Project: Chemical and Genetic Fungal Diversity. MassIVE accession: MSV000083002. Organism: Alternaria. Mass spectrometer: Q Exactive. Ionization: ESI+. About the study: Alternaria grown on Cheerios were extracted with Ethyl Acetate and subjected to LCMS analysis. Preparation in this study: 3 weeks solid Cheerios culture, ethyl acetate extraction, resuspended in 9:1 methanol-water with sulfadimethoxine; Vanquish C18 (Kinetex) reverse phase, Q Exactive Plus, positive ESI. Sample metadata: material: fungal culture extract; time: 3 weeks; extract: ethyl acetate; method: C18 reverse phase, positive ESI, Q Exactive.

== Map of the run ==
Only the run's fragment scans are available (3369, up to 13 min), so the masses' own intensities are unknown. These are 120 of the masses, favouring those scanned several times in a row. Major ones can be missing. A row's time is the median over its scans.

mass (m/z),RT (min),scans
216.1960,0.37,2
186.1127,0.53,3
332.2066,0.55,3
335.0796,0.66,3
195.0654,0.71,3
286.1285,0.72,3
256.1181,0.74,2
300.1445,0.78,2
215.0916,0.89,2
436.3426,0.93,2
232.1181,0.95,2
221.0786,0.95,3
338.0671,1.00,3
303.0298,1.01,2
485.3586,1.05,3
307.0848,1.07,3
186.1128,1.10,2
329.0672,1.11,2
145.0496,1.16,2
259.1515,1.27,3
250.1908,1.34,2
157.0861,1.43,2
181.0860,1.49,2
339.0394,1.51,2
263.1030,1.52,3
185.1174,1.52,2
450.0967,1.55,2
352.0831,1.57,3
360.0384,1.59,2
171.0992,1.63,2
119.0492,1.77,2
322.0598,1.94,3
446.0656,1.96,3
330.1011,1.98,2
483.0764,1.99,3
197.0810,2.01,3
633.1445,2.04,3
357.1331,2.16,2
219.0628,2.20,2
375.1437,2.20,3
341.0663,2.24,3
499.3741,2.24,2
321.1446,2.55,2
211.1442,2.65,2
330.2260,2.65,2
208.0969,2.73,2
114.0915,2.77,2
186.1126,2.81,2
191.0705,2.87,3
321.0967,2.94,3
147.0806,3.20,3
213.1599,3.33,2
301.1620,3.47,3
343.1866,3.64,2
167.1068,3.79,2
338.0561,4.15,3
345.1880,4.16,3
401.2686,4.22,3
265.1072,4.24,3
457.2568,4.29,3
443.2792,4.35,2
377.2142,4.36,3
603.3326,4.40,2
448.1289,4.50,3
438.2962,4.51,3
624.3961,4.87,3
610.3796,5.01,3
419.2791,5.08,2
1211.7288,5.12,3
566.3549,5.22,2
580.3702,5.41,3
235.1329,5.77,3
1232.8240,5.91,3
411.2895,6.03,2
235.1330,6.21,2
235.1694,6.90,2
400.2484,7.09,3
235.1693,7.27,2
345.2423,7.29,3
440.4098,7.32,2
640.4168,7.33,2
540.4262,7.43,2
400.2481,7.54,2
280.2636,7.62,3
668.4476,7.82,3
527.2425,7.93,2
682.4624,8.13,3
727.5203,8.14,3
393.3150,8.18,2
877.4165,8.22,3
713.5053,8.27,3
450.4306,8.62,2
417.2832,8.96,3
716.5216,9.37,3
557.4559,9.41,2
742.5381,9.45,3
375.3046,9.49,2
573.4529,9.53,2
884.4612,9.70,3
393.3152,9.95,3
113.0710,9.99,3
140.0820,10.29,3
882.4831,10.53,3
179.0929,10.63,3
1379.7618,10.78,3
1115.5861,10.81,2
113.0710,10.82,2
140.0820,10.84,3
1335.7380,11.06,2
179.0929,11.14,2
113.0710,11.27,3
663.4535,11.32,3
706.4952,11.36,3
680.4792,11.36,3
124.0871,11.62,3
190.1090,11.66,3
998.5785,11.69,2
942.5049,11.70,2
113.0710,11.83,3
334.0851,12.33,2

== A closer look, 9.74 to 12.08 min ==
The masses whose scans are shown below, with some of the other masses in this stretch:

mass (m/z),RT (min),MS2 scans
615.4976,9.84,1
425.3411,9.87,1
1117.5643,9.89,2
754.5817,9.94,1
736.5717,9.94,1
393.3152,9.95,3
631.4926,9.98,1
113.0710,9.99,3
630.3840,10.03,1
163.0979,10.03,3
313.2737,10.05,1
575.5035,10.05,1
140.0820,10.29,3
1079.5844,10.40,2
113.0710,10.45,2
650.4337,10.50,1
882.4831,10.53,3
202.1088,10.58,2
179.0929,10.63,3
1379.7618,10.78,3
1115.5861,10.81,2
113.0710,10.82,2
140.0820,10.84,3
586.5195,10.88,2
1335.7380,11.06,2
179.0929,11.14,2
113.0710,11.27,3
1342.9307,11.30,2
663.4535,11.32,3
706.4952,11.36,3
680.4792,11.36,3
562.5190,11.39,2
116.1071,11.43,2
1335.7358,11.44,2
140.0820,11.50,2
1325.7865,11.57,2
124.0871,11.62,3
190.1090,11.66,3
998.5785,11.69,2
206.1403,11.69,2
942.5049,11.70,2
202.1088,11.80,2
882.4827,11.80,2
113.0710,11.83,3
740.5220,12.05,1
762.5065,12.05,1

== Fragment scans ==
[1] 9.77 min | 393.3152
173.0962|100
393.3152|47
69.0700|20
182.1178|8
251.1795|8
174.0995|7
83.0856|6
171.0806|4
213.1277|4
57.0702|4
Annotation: Composition C28H41O+; not identified further.
Assigned peaks: m/z 69.0700 C5H9+ | m/z 83.0856 C6H11+ | m/z 171.0806 C12H11O+ | m/z 173.0962 C12H13O+ | m/z 251.1795 C19H23+ (C9H18O lost) | m/z 393.3152 C28H41O+ (precursor)

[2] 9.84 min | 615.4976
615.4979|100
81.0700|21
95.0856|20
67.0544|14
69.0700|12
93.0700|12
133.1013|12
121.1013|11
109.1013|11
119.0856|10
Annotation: Composition C39H67O5+; not identified further.
Assigned peaks: m/z 67.0544 C5H7+ | m/z 69.0700 C5H9+ | m/z 81.0700 C6H9+ | m/z 93.0700 C7H9+ | m/z 95.0856 C7H11+ | m/z 109.1013 C8H13+ | m/z 119.0856 C9H11+ | m/z 121.1013 C9H13+ | m/z 133.1013 C10H13+ | m/z 615.4979 C39H67O5+ (precursor)

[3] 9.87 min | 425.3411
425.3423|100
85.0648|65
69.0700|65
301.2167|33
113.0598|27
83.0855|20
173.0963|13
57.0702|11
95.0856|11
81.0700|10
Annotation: Likely formula C29H44O2 ([M+H]+, ion C29H45O2+). Class: Steroids and steroid derivatives.
Assigned peaks: m/z 57.0702 C4H9+ | m/z 69.0700 C5H9+ | m/z 81.0700 C6H9+ | m/z 83.0855 C6H11+ | m/z 85.0648 C5H9O+ | m/z 95.0856 C7H11+ | m/z 113.0598 C6H9O2+ | m/z 173.0963 C12H13O+ | m/z 301.2167 C20H29O2+ (C9H16 lost) | m/z 425.3423 C29H45O2+ (precursor)

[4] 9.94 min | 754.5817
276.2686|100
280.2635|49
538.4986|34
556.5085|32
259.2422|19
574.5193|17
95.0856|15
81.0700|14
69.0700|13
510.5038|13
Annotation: Likely formula C43H79NO9 ([M+H]+, ion C43H80NO9+).
Assigned peaks: m/z 69.0700 C5H9+ | m/z 81.0700 C6H9+ | m/z 95.0856 C7H11+ | m/z 259.2422 C19H31+ | m/z 276.2686 C19H34N+ | m/z 280.2635 C18H34NO+ | m/z 510.5038 C36H64N+ | m/z 556.5085 C37H66NO2+ (C6H14O7 lost) | m/z 574.5193 C37H68NO3+ (C6H12O6 lost)

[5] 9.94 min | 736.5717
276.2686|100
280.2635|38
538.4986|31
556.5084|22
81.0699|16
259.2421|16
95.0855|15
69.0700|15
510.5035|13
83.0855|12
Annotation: Comes out with scan 4, and the two masses fit one molecule, C43H79NO9, as [M+H]+ there and [M+H-H2O]+ here. The ion is then C43H78NO8+.
Assigned peaks: m/z 69.0700 C5H9+ | m/z 81.0699 C6H9+ | m/z 83.0855 C6H11+ | m/z 95.0855 C7H11+ | m/z 259.2421 C19H31+ | m/z 276.2686 C19H34N+ | m/z 280.2635 C18H34NO+ | m/z 510.5035 C36H64N+ | m/z 538.4986 C37H64NO+ (C6H14O7 lost) | m/z 556.5084 C37H66NO2+ (C6H12O6 lost)

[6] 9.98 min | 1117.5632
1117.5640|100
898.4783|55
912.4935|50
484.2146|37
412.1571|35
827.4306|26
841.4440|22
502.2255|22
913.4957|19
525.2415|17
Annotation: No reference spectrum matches. No formula scored well.

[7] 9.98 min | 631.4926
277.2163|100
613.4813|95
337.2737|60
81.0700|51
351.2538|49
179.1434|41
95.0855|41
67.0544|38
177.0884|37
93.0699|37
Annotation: Likely formula C39H66O6 ([M+H]+, ion C39H67O6+).
Assigned peaks: m/z 67.0544 C5H7+ | m/z 81.0700 C6H9+ | m/z 93.0699 C7H9+ | m/z 95.0855 C7H11+ | m/z 179.1434 C12H19O+ | m/z 277.2163 C18H29O2+ | m/z 337.2737 C21H37O3+ | m/z 351.2538 C21H35O4+ | m/z 613.4813 C39H65O5+ (H2O lost)

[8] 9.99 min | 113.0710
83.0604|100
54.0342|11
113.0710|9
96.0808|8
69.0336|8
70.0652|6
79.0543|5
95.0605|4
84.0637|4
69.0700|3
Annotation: Likely formula C5H8N2O ([M+H]+, ion C5H9N2O+).
Structure candidates for C5H8N2O [M+H]+, most likely first: 2H-pyrimidin-1-ylmethanol, OCN1C=CC=NC1, p=28% | other, p=72%
Assigned peaks: m/z 54.0342 C3H4N+ (C2H5NO lost) | m/z 69.0336 C4H5O+ (CH4N2 lost) | m/z 70.0652 C4H8N+ (HNCO lost) | m/z 83.0604 C4H7N2+ (CH2O lost) | m/z 95.0605 C5H7N2+ (H2O lost) | m/z 113.0710 C5H9N2O+ (precursor)

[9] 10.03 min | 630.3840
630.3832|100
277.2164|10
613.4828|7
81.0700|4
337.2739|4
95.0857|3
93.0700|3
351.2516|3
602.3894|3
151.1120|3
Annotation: Likely formula C31H53N5O7 ([M+Na]+, ion C31H53N5NaO7+). Another ion of the same compound would help confirm this.
Assigned peaks: m/z 81.0700 C6H9+ | m/z 93.0700 C7H9+ | m/z 95.0857 C7H11+ | m/z 151.1120 C10H15O+ | m/z 277.2164 C18H29O2+ | m/z 337.2739 C21H37O3+ | m/z 602.3894 C30H53N5NaO6+ (CO lost) | m/z 630.3832 C31H53N5NaO7+ (precursor)

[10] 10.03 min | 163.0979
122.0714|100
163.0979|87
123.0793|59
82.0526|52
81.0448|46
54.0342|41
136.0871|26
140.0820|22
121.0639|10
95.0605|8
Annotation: Composition C8H11N4+; not identified further.
Assigned peaks: m/z 54.0342 C3H4N+ (C5H7N3 lost) | m/z 81.0448 C4H5N2+ (C4H6N2 lost) | m/z 95.0605 C5H7N2+ (C3H4N2 lost) | m/z 122.0714 C6H8N3+ (C2H3N lost) | m/z 123.0793 C6H9N3+• | m/z 136.0871 C7H10N3+ (HCN lost) | m/z 163.0979 C8H11N4+ (precursor)

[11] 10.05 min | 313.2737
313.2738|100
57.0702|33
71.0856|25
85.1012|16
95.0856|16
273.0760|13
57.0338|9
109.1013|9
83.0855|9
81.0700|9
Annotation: Composition C19H37O3+; not identified further.
Assigned peaks: m/z 57.0338 C3H5O+ | m/z 57.0702 C4H9+ | m/z 71.0856 C5H11+ | m/z 81.0700 C6H9+ | m/z 83.0855 C6H11+ | m/z 85.1012 C6H13+ | m/z 95.0856 C7H11+ | m/z 109.1013 C8H13+ | m/z 313.2738 C19H37O3+ (precursor)

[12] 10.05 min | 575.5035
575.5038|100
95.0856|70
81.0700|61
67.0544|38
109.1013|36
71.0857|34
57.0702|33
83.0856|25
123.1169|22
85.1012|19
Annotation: Composition C37H67O4+; not identified further. Class: Glycerolipids.
Assigned peaks: m/z 57.0702 C4H9+ | m/z 67.0544 C5H7+ | m/z 71.0857 C5H11+ | m/z 81.0700 C6H9+ | m/z 83.0856 C6H11+ | m/z 85.1012 C6H13+ | m/z 95.0856 C7H11+ | m/z 109.1013 C8H13+ | m/z 123.1169 C9H15+ | m/z 575.5038 C37H67O4+ (precursor)

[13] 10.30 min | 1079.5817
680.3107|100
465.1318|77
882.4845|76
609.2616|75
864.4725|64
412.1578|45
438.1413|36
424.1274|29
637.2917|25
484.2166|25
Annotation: Ion formula probably C51H83N8O17+.
Assigned peaks: m/z 424.1274 C8H22N7O13+

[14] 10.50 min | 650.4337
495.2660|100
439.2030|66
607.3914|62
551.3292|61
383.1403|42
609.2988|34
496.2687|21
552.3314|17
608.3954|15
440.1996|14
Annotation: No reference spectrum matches. Candidate ion formulas, none certain: C40H61NO4P+ 0.15.

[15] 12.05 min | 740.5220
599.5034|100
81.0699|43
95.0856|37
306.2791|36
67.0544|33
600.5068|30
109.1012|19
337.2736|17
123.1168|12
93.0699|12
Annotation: Level 3: PE 36:4 | C41H74NO8P | [M+H]+. Only the total of carbons and double bonds is known.
Assigned peaks: m/z 67.0544 C5H7+ | m/z 81.0699 C6H9+ | m/z 93.0699 C7H9+ | m/z 95.0856 C7H11+ | m/z 109.1012 C8H13+ | m/z 123.1168 C9H15+ | m/z 306.2791 C20H36NO+ | m/z 337.2736 C21H37O3+ | m/z 599.5034 C39H67O4+ (C2H8NO4P lost)

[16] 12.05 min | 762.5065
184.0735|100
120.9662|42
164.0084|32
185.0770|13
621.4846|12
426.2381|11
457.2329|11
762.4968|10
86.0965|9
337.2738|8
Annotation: Comes out with scan 15, and the two masses fit one molecule, C41H74NO8P, as [M+H]+ there and [M+Na]+ here. That would make the ion C41H74NNaO8P+.
Assigned peaks: m/z 86.0965 C5H12N+ | m/z 164.0084 C2H8NNaO4P+ | m/z 337.2738 C21H37O3+ | m/z 426.2381 C20H38NNaO5P+ | m/z 457.2329 C21H39NaO7P+ | m/z 621.4846 C39H66NaO4+ (C2H8NO4P lost) | m/z 762.4968 C41H74NNaO8P+ (precursor)

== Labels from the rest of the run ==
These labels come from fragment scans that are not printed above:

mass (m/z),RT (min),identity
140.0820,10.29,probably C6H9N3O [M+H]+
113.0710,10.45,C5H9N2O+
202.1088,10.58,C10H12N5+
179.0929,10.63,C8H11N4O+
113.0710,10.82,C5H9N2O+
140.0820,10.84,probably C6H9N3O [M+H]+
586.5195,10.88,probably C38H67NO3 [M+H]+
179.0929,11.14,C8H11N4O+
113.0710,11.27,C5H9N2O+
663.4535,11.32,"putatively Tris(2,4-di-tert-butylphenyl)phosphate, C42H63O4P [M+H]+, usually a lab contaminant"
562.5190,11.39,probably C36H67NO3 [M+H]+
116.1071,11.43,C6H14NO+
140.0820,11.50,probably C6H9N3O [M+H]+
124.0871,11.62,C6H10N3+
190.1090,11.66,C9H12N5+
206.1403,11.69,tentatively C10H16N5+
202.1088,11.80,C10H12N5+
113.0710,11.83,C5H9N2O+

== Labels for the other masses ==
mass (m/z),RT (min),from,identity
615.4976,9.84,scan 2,C39H67O5+
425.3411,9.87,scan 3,probably C29H44O2 [M+H]+
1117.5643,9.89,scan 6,unknown
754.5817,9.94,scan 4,probably C43H79NO9 [M+H]+
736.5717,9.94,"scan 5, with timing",probably [M+H-H2O]+ of the molecule that gives 754.5817 (C43H79NO9)
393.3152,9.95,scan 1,C28H41O+
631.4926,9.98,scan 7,probably C39H66O6 [M+H]+
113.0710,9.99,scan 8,probably C5H8N2O [M+H]+
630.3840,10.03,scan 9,probably C31H53N5O7 [M+Na]+
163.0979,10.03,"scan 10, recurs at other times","C8H11N4+ (perhaps background, or a peak's tail)"
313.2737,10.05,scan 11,C19H37O3+
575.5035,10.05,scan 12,C37H67O4+
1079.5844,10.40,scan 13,tentatively C51H83N8O17+
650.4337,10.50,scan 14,unknown
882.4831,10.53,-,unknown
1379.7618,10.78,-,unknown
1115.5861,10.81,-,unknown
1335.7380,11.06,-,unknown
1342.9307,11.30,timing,"probably [2M+NH4]+ of the molecule that gives 663.4535 (putatively Tris(2,4-di-tert-butylphenyl)phosphate), usually a lab contaminant"
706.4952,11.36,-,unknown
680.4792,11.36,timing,"probably [M+NH4]+ of the molecule that gives 663.4535 (putatively Tris(2,4-di-tert-butylphenyl)phosphate), usually a lab contaminant"
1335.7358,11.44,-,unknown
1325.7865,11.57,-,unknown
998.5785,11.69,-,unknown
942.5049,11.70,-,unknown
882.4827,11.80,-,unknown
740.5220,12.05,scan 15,"PE 36:4, C41H74NO8P [M+H]+"
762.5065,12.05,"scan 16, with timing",probably [M+Na]+ of the molecule that gives 740.5220 (PE 36:4)

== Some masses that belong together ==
- At 9.94 min, 2 masses probably come from one molecule, C43H79NO9: 754.5817 [M+H]+ and 736.5717 [M+H-H2O]+.
- At 11.32 min, 3 masses probably come from one molecule, putatively Tris(2,4-di-tert-butylphenyl)phosphate (C42H63O4P), usually a lab contaminant: 663.4535 [M+H]+, 680.4792 [M+NH4]+ and 1342.9307 [2M+NH4]+.
- At 12.05 min, 2 masses probably come from one molecule, PE 36:4 (C41H74NO8P): 740.5220 [M+H]+ and 762.5065 [M+Na]+.